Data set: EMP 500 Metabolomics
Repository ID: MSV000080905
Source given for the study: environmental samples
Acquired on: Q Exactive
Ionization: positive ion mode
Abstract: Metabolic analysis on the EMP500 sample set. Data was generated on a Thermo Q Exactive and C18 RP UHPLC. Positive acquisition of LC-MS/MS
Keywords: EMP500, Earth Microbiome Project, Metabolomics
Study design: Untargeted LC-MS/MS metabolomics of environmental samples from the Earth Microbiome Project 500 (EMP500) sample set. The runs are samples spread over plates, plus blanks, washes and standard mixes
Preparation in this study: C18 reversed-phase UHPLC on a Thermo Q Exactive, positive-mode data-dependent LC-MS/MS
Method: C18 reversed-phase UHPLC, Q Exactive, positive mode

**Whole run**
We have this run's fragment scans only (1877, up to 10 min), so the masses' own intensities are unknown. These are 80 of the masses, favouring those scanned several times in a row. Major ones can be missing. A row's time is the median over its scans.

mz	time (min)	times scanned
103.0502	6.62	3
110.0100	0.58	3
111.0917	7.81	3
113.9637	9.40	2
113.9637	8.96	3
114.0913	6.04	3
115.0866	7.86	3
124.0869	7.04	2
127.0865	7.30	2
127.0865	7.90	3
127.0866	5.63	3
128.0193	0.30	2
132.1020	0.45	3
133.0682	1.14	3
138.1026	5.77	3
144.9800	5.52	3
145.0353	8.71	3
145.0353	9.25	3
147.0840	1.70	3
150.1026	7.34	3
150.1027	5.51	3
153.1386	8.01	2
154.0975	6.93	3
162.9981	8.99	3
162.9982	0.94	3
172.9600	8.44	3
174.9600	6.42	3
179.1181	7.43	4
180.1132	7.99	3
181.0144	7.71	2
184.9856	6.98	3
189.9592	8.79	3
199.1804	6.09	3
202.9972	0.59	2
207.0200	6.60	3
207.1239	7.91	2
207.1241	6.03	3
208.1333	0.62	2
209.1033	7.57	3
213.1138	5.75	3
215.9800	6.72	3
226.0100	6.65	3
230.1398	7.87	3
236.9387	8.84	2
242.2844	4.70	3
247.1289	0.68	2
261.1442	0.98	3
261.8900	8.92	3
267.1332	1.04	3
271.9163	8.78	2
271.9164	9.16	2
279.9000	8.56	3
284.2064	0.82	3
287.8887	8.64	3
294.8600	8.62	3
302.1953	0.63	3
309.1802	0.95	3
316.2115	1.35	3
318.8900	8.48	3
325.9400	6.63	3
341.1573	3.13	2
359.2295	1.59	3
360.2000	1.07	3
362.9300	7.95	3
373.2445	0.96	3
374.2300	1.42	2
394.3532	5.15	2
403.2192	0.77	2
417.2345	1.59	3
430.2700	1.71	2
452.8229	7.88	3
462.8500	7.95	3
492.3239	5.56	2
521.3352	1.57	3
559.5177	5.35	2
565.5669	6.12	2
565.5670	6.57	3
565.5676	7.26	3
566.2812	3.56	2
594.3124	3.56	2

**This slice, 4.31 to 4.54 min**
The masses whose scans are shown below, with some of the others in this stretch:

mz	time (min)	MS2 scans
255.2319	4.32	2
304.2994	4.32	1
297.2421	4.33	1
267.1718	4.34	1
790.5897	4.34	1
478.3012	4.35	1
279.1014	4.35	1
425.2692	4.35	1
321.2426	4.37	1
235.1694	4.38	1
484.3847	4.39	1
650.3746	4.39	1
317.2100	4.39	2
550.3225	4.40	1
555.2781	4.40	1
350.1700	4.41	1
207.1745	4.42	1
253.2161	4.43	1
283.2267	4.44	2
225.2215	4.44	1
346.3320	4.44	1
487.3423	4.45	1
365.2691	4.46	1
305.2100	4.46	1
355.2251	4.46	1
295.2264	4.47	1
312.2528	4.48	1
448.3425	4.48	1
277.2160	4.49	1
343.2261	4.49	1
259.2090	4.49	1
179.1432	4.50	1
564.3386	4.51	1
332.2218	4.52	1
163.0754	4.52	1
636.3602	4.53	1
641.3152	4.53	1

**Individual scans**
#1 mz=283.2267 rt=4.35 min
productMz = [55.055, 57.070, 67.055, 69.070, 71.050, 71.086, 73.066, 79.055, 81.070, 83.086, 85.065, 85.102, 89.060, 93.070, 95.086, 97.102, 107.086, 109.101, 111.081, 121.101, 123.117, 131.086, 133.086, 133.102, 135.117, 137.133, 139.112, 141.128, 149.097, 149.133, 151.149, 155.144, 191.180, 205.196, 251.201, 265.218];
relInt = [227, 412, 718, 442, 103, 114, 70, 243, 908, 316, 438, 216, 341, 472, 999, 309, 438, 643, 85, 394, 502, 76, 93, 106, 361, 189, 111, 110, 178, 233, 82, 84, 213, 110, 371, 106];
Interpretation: The ion is C17H31O3+.
Peak formulas, by exact mass:
- 55.055: C4H7+
- 57.070: C4H9+
- 67.055: C5H7+
- 69.070: C5H9+
- 71.050: C4H7O+
- 71.086: C5H11+
- 73.066: C4H9O+
- 79.055: C6H7+
- 81.070: C6H9+
- 83.086: C6H11+
- 85.065: C5H9O+
- 85.102: C6H13+
- 93.070: C7H9+
- 95.086: C7H11+
- 97.102: C7H13+
- 107.086: C8H11+
- 109.101: C8H13+
- 111.081: C7H11O+
- 121.101: C9H13+
- 123.117: C9H15+
- 131.086: C10H11+
- 133.102: C10H13+
- 135.117: C10H15+
- 137.133: C10H17+
- 139.112: C9H15O+
- 141.128: C9H17O+
- 149.097: C10H13O+
- 149.133: C11H17+
- 151.149: C11H19+
- 155.144: C10H19O+
- 191.180: C14H23+ (C3H8O3 lost)
- 205.196: C15H25+ (C2H6O3 lost)
- 251.201: C16H27O2+ (CH4O lost)
- 265.218: C17H29O2+ (H2O lost)

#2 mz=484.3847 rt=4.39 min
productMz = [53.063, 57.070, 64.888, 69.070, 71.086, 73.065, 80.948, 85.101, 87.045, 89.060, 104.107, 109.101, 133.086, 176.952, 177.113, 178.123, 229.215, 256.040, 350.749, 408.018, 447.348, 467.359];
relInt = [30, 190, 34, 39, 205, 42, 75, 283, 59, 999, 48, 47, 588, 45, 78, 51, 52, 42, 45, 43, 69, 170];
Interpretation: Tentatively CCCCCCCCCCOCCOCCOCCOCCOCCOCCOCCO or a related isomer (C24H50O8, [M+NH4]+). Likely class: Organooxygen compounds.
Peak formulas, by exact mass:
- 57.070: C4H9+
- 71.086: C5H11+
- 73.065: C4H9O+
- 85.101: C6H13+
- 87.045: C4H7O2+
- 89.060: C4H9O2+
- 109.101: C8H13+
- 133.086: C6H13O3+
- 177.113: C8H17O4+
- 178.123: C11H16NO+
- 229.215: C14H29O2+
- 467.359: C24H51O8+ (NH3 lost)

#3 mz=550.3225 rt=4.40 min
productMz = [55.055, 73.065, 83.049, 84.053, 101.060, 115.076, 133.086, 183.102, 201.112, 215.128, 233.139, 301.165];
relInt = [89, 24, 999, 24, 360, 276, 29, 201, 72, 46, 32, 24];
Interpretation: Ion C26H48NO11+, likely [M+NH4]+ of C26H44O11; structure open. Likely class: Carboxylic acids and derivatives.
Peak formulas, by exact mass:
- 55.055: C4H7+
- 83.049: C5H7O+
- 101.060: C5H9O2+
- 115.076: C6H11O2+
- 183.102: C10H15O3+
- 201.112: C10H17O4+
- 215.128: C11H19O4+

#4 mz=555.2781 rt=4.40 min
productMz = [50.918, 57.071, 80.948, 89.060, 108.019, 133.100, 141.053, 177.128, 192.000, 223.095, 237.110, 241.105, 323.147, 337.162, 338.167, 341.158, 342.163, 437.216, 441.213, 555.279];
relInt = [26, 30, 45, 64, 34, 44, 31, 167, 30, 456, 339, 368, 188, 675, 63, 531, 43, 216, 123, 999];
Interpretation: Elutes with scan 3, and together they fit one molecule, C26H44O11, as [M+NH4]+ there and [M+Na]+ here. So this ion is probably C26H44NaO11+.
Peak formulas, by exact mass:
- 57.071: C4H9+
- 89.060: C4H9O2+
- 133.100: C10H13+
- 141.053: C5H10NaO3+
- 177.128: C12H17O+
- 223.095: C10H16NaO4+
- 237.110: C11H18NaO4+
- 241.105: C10H18NaO5+
- 323.147: C15H24NaO6+
- 337.162: C16H26NaO6+
- 341.158: C15H26NaO7+
- 441.213: C22H33O9+
- 555.279: C26H44NaO11+ (precursor)

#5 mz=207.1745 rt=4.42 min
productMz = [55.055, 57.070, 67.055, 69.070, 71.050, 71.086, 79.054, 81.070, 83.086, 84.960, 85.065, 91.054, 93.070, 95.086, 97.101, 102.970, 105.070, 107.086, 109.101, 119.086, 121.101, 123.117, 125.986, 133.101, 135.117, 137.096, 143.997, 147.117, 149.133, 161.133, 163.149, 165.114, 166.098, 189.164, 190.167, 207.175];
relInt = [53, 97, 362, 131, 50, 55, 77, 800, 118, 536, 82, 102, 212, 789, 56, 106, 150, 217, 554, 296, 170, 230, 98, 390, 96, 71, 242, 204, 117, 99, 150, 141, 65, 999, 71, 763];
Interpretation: The ion is C14H23O+.
Peak formulas, by exact mass:
- 55.055: C4H7+
- 57.070: C4H9+
- 67.055: C5H7+
- 69.070: C5H9+
- 71.050: C4H7O+
- 71.086: C5H11+
- 79.054: C6H7+
- 81.070: C6H9+
- 83.086: C6H11+
- 85.065: C5H9O+
- 91.054: C7H7+
- 93.070: C7H9+
- 95.086: C7H11+
- 97.101: C7H13+
- 105.070: C8H9+
- 107.086: C8H11+
- 109.101: C8H13+ (C6H10O lost)
- 119.086: C9H11+ (C5H12O lost)
- 121.101: C9H13+ (C5H10O lost)
- 123.117: C9H15+ (C5H8O lost)
- 133.101: C10H13+ (C4H10O lost)
- 135.117: C10H15+ (C4H8O lost)
- 137.096: C9H13O+ (C5H10 lost)
- 147.117: C11H15+ (C3H8O lost)
- 149.133: C11H17+ (C3H6O lost)
- 161.133: C12H17+ (C2H6O lost)
- 163.149: C12H19+ (C2H4O lost)
- 189.164: C14H21+ (H2O lost)
- 207.175: C14H23O+ (precursor)

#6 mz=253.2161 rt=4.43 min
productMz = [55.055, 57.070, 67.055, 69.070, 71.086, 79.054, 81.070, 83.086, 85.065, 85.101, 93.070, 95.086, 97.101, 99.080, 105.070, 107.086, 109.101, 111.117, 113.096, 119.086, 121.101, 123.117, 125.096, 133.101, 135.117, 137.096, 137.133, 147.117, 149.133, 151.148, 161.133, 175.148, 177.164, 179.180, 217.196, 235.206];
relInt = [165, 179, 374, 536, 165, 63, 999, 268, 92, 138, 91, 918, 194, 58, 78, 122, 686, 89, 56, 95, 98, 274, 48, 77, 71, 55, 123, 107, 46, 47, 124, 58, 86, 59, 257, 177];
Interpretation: The ion is C16H29O2+. Likely class: Fatty Acyls.
Peak formulas, by exact mass:
- 55.055: C4H7+
- 57.070: C4H9+
- 67.055: C5H7+
- 69.070: C5H9+
- 71.086: C5H11+
- 79.054: C6H7+
- 81.070: C6H9+
- 83.086: C6H11+
- 85.065: C5H9O+
- 85.101: C6H13+
- 93.070: C7H9+
- 95.086: C7H11+
- 97.101: C7H13+
- 99.080: C6H11O+
- 105.070: C8H9+
- 107.086: C8H11+
- 109.101: C8H13+
- 111.117: C8H15+
- 113.096: C7H13O+
- 119.086: C9H11+
- 121.101: C9H13+
- 123.117: C9H15+
- 125.096: C8H13O+
- 133.101: C10H13+
- 135.117: C10H15+
- 137.096: C9H13O+
- 137.133: C10H17+
- 149.133: C11H17+
- 151.148: C11H19+
- 175.148: C13H19+
- 177.164: C13H21+ (C3H8O2 lost)
- 179.180: C13H23+ (C3H6O2 lost)
- 217.196: C16H25+ (2 H2O lost)
- 235.206: C16H27O+ (H2O lost)

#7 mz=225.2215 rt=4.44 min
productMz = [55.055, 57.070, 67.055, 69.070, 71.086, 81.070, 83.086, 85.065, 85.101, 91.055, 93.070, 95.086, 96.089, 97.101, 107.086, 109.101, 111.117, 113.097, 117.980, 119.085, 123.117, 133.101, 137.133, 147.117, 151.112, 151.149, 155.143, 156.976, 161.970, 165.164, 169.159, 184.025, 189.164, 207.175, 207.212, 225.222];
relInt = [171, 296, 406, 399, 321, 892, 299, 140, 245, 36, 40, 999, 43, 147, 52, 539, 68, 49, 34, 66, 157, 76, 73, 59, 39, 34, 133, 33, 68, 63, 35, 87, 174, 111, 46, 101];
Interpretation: The ion is C15H29O+.
Chance of each structure:
- Cyclopentadecanone, O=C1CCCCCCCCCCCCCC1 as [M+H]+, p=0.11
- 15-hydroxypentadecan-2-one, CC(=O)CCCCCCCCCCCCCO as [M+H-H2O]+, p=0.08
- 13-hydroxypentadecan-2-one, CCC(O)CCCCCCCCCCC(C)=O as [M+H-H2O]+, p=0.05
- something else, p=0.76
Peak formulas, by exact mass:
- 55.055: C4H7+
- 57.070: C4H9+
- 67.055: C5H7+
- 69.070: C5H9+
- 71.086: C5H11+
- 81.070: C6H9+
- 83.086: C6H11+
- 85.065: C5H9O+
- 85.101: C6H13+
- 95.086: C7H11+
- 97.101: C7H13+
- 107.086: C8H11+
- 109.101: C8H13+
- 111.117: C8H15+
- 113.097: C7H13O+
- 123.117: C9H15+
- 137.133: C10H17+ (C5H12O lost)
- 155.143: C10H19O+ (C5H10 lost)
- 165.164: C12H21+ (C3H8O lost)
- 207.212: C15H27+ (H2O lost)
- 225.222: C15H29O+ (precursor)

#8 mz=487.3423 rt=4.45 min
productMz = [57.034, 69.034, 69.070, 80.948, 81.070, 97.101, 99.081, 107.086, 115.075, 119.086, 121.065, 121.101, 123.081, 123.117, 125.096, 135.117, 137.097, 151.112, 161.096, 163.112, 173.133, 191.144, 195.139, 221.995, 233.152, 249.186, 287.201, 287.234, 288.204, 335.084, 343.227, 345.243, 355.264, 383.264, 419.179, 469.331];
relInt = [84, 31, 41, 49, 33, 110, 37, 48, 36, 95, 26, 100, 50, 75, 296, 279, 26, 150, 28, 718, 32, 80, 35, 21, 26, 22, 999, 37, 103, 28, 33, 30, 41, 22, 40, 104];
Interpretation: Tentative composition C30H47O5+. Another ion of the same compound would help confirm this.
Peak formulas, by exact mass:
- 57.034: C3H5O+
- 69.070: C5H9+
- 97.101: C7H13+
- 107.086: C8H11+
- 119.086: C9H11+
- 121.101: C9H13+
- 123.081: C8H11O+
- 123.117: C9H15+
- 125.096: C8H13O+
- 135.117: C10H15+
- 151.112: C10H15O+
- 163.112: C11H15O+
- 191.144: C13H19O+
- 287.201: C19H27O2+
- 355.264: C24H35O2+
- 469.331: C30H45O4+ (H2O lost)

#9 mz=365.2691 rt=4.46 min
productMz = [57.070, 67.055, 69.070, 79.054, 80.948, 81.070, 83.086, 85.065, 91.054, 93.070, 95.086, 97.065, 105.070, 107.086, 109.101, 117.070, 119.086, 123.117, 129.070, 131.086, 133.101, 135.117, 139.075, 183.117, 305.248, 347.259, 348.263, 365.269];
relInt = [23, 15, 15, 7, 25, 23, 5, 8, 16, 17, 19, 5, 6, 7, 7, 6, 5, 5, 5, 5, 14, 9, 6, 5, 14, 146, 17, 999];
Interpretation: The ion is C22H37O4+.
Peak formulas, by exact mass:
- 57.070: C4H9+
- 67.055: C5H7+
- 69.070: C5H9+
- 79.054: C6H7+
- 81.070: C6H9+
- 85.065: C5H9O+
- 91.054: C7H7+
- 93.070: C7H9+
- 95.086: C7H11+
- 105.070: C8H9+
- 107.086: C8H11+
- 109.101: C8H13+
- 117.070: C9H9+
- 133.101: C10H13+
- 135.117: C10H15+
- 139.075: C8H11O2+
- 305.248: C20H33O2+ (C2H4O2 lost)
- 347.259: C22H35O3+ (H2O lost)
- 365.269: C22H37O4+ (precursor)

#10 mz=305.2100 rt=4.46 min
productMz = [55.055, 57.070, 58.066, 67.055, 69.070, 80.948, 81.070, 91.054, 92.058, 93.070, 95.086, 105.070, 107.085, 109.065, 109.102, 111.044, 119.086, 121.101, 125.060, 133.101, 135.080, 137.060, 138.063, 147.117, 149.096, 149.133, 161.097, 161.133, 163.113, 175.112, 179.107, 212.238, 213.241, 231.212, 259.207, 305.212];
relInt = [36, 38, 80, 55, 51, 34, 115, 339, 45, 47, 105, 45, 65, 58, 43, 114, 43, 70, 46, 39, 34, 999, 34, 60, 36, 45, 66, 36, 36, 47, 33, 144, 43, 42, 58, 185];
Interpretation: The ion is C19H29O3+.
Peak formulas, by exact mass:
- 67.055: C5H7+
- 69.070: C5H9+
- 81.070: C6H9+
- 91.054: C7H7+
- 93.070: C7H9+
- 95.086: C7H11+
- 105.070: C8H9+
- 107.085: C8H11+
- 109.065: C7H9O+
- 109.102: C8H13+
- 111.044: C6H7O2+
- 119.086: C9H11+
- 121.101: C9H13+
- 125.060: C7H9O2+
- 137.060: C8H9O2+
- 147.117: C11H15+
- 149.133: C11H17+
- 161.097: C11H13O+
- 175.112: C12H15O+
- 231.212: C17H27+ (C2H2O3 lost)
- 259.207: C18H27O+ (CH2O2 lost)
- 305.212: C19H29O3+ (precursor)

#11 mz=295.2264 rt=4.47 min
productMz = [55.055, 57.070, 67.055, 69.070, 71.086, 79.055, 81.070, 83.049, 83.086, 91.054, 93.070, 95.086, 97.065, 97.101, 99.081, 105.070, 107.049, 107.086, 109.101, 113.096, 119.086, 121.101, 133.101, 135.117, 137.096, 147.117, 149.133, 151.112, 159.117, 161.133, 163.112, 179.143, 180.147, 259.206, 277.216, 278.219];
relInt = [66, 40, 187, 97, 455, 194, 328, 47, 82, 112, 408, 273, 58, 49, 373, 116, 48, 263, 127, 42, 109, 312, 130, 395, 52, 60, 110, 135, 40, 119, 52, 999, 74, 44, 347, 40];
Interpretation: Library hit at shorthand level: FA 18:3;O | C18H30O3 | [M+H]+. Only the carbons, unsaturation and extra oxygens of the chain are known. Belongs to fatty acid.
Peak formulas, by exact mass:
- 55.055: C4H7+
- 67.055: C5H7+
- 69.070: C5H9+
- 71.086: C5H11+
- 79.055: C6H7+
- 81.070: C6H9+
- 83.049: C5H7O+
- 83.086: C6H11+
- 91.054: C7H7+
- 93.070: C7H9+
- 95.086: C7H11+
- 97.065: C6H9O+
- 97.101: C7H13+
- 99.081: C6H11O+
- 105.070: C8H9+
- 107.049: C7H7O+
- 107.086: C8H11+
- 109.101: C8H13+
- 119.086: C9H11+
- 121.101: C9H13+
- 133.101: C10H13+
- 135.117: C10H15+
- 137.096: C9H13O+
- 147.117: C11H15+
- 149.133: C11H17+
- 151.112: C10H15O+
- 159.117: C12H15+
- 161.133: C12H17+
- 163.112: C11H15O+
- 179.143: C12H19O+
- 277.216: C18H29O2+ (H2O lost)

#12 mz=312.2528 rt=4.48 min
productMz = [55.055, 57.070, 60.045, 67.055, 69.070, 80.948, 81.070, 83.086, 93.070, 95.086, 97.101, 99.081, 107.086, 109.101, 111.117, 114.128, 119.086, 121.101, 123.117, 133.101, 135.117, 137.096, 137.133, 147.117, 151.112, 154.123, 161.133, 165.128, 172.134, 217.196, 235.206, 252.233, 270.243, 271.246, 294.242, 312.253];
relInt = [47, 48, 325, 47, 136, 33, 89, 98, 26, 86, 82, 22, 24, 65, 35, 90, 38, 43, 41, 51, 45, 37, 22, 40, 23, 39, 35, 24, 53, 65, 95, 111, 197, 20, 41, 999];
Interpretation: Comes out with scan 11, and the two masses fit one molecule, C18H30O3, as [M+H]+ there and [M+NH4]+ here. The ion is then C18H34NO3+.
Peak formulas, by exact mass:
- 55.055: C4H7+
- 57.070: C4H9+
- 60.045: C2H6NO+
- 67.055: C5H7+
- 69.070: C5H9+
- 81.070: C6H9+
- 83.086: C6H11+
- 93.070: C7H9+
- 95.086: C7H11+
- 97.101: C7H13+
- 99.081: C6H11O+
- 107.086: C8H11+
- 109.101: C8H13+
- 111.117: C8H15+
- 114.128: C7H16N+
- 119.086: C9H11+
- 121.101: C9H13+
- 123.117: C9H15+
- 133.101: C10H13+
- 135.117: C10H15+
- 137.096: C9H13O+
- 137.133: C10H17+
- 147.117: C11H15+
- 151.112: C10H15O+
- 154.123: C9H16NO+
- 161.133: C12H17+
- 165.128: C11H17O+
- 172.134: C9H18NO2+
- 217.196: C16H25+
- 235.206: C16H27O+ (C2H7NO2 lost)
- 252.233: C16H30NO+ (C2H4O2 lost)
- 270.243: C16H32NO2+ (C2H2O lost)
- 294.242: C18H32NO2+ (H2O lost)
- 312.253: C18H34NO3+ (precursor)

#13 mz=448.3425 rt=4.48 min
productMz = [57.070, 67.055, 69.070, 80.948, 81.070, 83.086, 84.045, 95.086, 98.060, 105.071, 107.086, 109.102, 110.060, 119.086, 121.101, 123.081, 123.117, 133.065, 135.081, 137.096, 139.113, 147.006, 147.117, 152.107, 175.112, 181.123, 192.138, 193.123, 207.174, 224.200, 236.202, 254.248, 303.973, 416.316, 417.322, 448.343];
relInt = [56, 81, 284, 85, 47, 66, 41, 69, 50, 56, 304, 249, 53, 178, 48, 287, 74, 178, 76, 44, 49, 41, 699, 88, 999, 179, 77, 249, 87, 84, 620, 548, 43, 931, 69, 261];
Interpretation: The ion is C27H46NO4+.
Peak formulas, by exact mass:
- 57.070: C4H9+
- 67.055: C5H7+
- 69.070: C5H9+
- 81.070: C6H9+
- 83.086: C6H11+
- 84.045: C4H6NO+
- 95.086: C7H11+
- 98.060: C5H8NO+
- 105.071: C8H9+
- 107.086: C8H11+
- 109.102: C8H13+
- 110.060: C6H8NO+
- 119.086: C9H11+
- 121.101: C9H13+
- 123.081: C8H11O+
- 123.117: C9H15+
- 133.065: C9H9O+
- 135.081: C9H11O+
- 137.096: C9H13O+
- 139.113: C9H15O+
- 147.117: C11H15+
- 152.107: C9H14NO+
- 175.112: C12H15O+
- 181.123: C11H17O2+
- 192.138: C12H18NO+
- 193.123: C12H17O2+
- 207.174: C14H23O+
- 224.200: C14H26NO+
- 236.202: C15H26NO+
- 254.248: C16H32NO+
- 416.316: C26H42NO3+ (CH4O lost)
- 448.343: C27H46NO4+ (precursor)

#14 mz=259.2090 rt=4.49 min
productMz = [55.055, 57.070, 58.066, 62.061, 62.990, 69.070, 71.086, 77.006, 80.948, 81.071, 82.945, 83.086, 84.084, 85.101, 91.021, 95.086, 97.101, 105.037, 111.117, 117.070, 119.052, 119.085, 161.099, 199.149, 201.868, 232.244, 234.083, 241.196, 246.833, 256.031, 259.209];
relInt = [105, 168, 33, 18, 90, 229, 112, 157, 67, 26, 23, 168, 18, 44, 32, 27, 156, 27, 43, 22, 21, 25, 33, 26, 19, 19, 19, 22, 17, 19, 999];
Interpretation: Tentative composition C15H31OS+.
Peak formulas, by exact mass:
- 55.055: C4H7+
- 57.070: C4H9+
- 62.990: CH3OS+
- 69.070: C5H9+
- 71.086: C5H11+
- 77.006: C2H5OS+
- 81.071: C6H9+
- 83.086: C6H11+
- 85.101: C6H13+
- 91.021: C3H7OS+
- 95.086: C7H11+
- 97.101: C7H13+
- 105.037: C4H9OS+
- 111.117: C8H15+
- 119.052: C5H11OS+
- 161.099: C8H17OS+ (C7H14 lost)
- 259.209: C15H31OS+ (precursor)

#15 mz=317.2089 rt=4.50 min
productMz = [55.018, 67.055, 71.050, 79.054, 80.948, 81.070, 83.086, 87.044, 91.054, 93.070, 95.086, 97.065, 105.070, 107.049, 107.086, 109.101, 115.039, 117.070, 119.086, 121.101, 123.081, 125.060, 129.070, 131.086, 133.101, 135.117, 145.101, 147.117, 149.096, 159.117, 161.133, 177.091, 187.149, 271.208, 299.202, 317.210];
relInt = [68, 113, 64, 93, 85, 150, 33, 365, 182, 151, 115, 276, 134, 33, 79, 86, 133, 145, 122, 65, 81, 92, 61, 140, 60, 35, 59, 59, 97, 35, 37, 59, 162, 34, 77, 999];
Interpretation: The ion is C18H30NaO3+. Another ion of the same compound would help confirm this.
Peak formulas, by exact mass:
- 55.018: C3H3O+
- 67.055: C5H7+
- 71.050: C4H7O+
- 79.054: C6H7+
- 81.070: C6H9+
- 83.086: C6H11+
- 87.044: C4H7O2+
- 91.054: C7H7+
- 93.070: C7H9+
- 95.086: C7H11+
- 97.065: C6H9O+
- 105.070: C8H9+
- 107.049: C7H7O+
- 107.086: C8H11+
- 109.101: C8H13+
- 115.039: C5H7O3+
- 117.070: C9H9+
- 119.086: C9H11+
- 121.101: C9H13+
- 123.081: C8H11O+
- 125.060: C7H9O2+
- 129.070: C10H9+
- 131.086: C10H11+
- 133.101: C10H13+
- 135.117: C10H15+
- 145.101: C11H13+
- 147.117: C11H15+
- 149.096: C10H13O+
- 159.117: C12H15+
- 161.133: C12H17+
- 177.091: C11H13O2+
- 187.149: C14H19+
- 317.210: C18H30NaO3+ (precursor)

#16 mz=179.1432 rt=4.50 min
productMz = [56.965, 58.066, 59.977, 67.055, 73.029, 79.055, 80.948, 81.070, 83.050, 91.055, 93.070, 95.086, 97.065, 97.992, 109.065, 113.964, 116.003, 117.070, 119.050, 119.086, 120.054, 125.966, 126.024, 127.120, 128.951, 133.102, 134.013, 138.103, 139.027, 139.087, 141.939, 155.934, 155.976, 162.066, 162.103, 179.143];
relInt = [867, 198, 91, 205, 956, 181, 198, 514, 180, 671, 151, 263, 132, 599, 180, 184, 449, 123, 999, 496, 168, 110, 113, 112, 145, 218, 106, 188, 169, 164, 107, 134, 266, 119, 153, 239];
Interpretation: The ion is C12H19O+.

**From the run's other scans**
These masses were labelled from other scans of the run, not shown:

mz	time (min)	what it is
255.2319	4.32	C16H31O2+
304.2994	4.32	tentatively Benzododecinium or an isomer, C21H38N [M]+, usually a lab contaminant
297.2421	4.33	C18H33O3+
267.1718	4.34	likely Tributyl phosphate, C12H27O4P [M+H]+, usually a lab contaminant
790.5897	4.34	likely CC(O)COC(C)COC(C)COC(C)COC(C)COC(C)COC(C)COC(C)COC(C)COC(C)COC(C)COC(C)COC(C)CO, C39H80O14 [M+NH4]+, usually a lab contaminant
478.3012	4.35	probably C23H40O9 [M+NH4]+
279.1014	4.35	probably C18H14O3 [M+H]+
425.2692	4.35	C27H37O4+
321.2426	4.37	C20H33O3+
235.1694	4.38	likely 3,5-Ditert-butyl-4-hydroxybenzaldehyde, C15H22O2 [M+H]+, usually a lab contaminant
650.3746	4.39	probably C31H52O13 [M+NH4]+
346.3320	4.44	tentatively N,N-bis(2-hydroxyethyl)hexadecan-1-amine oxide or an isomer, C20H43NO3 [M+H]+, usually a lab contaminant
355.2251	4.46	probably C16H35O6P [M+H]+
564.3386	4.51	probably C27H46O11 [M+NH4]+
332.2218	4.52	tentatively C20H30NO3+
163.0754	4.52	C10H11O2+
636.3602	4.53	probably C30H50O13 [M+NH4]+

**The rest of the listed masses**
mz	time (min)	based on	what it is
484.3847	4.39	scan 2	tentatively CCCCCCCCCCOCCOCCOCCOCCOCCOCCOCCO or an isomer, C24H50O8 [M+NH4]+, usually a lab contaminant
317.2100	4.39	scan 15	probably C18H30NaO3+
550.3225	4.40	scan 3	probably C26H44O11 [M+NH4]+
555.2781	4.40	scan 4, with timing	probably [M+Na]+ of the molecule that gives 550.3225 (C26H44O11)
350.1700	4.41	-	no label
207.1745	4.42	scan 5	C14H23O+
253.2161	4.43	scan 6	C16H29O2+
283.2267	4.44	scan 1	C17H31O3+
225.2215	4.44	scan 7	C15H29O+
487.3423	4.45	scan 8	tentatively C30H47O5+
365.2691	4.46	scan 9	C22H37O4+
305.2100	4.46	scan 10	C19H29O3+
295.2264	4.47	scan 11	putatively FA 18:3;O, C18H30O3 [M+H]+
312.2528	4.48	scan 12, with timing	probably [M+NH4]+ of the molecule that gives 295.2264 (putatively FA 18:3;O)
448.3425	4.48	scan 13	C27H46NO4+
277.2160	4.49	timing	probably [M+H-H2O]+ of the molecule that gives 295.2264 (putatively FA 18:3;O)
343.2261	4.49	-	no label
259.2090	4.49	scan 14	tentatively C15H31OS+
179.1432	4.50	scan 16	probably C12H19O+
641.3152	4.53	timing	probably [M+Na]+ of the molecule that gives 636.3602 (C30H50O13)

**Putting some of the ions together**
- At 4.40 min, 2 masses probably come from one molecule, C26H44O11: 550.3225 [M+NH4]+ and 555.2781 [M+Na]+.
- At 4.47 min, 3 masses probably come from one molecule, putatively FA 18:3;O (C18H30O3): 295.2264 [M+H]+, 312.2528 [M+NH4]+ and 277.2160 [M+H-H2O]+.
- At 4.53 min, 2 masses probably come from one molecule, C30H50O13: 636.3602 [M+NH4]+ and 641.3152 [M+Na]+.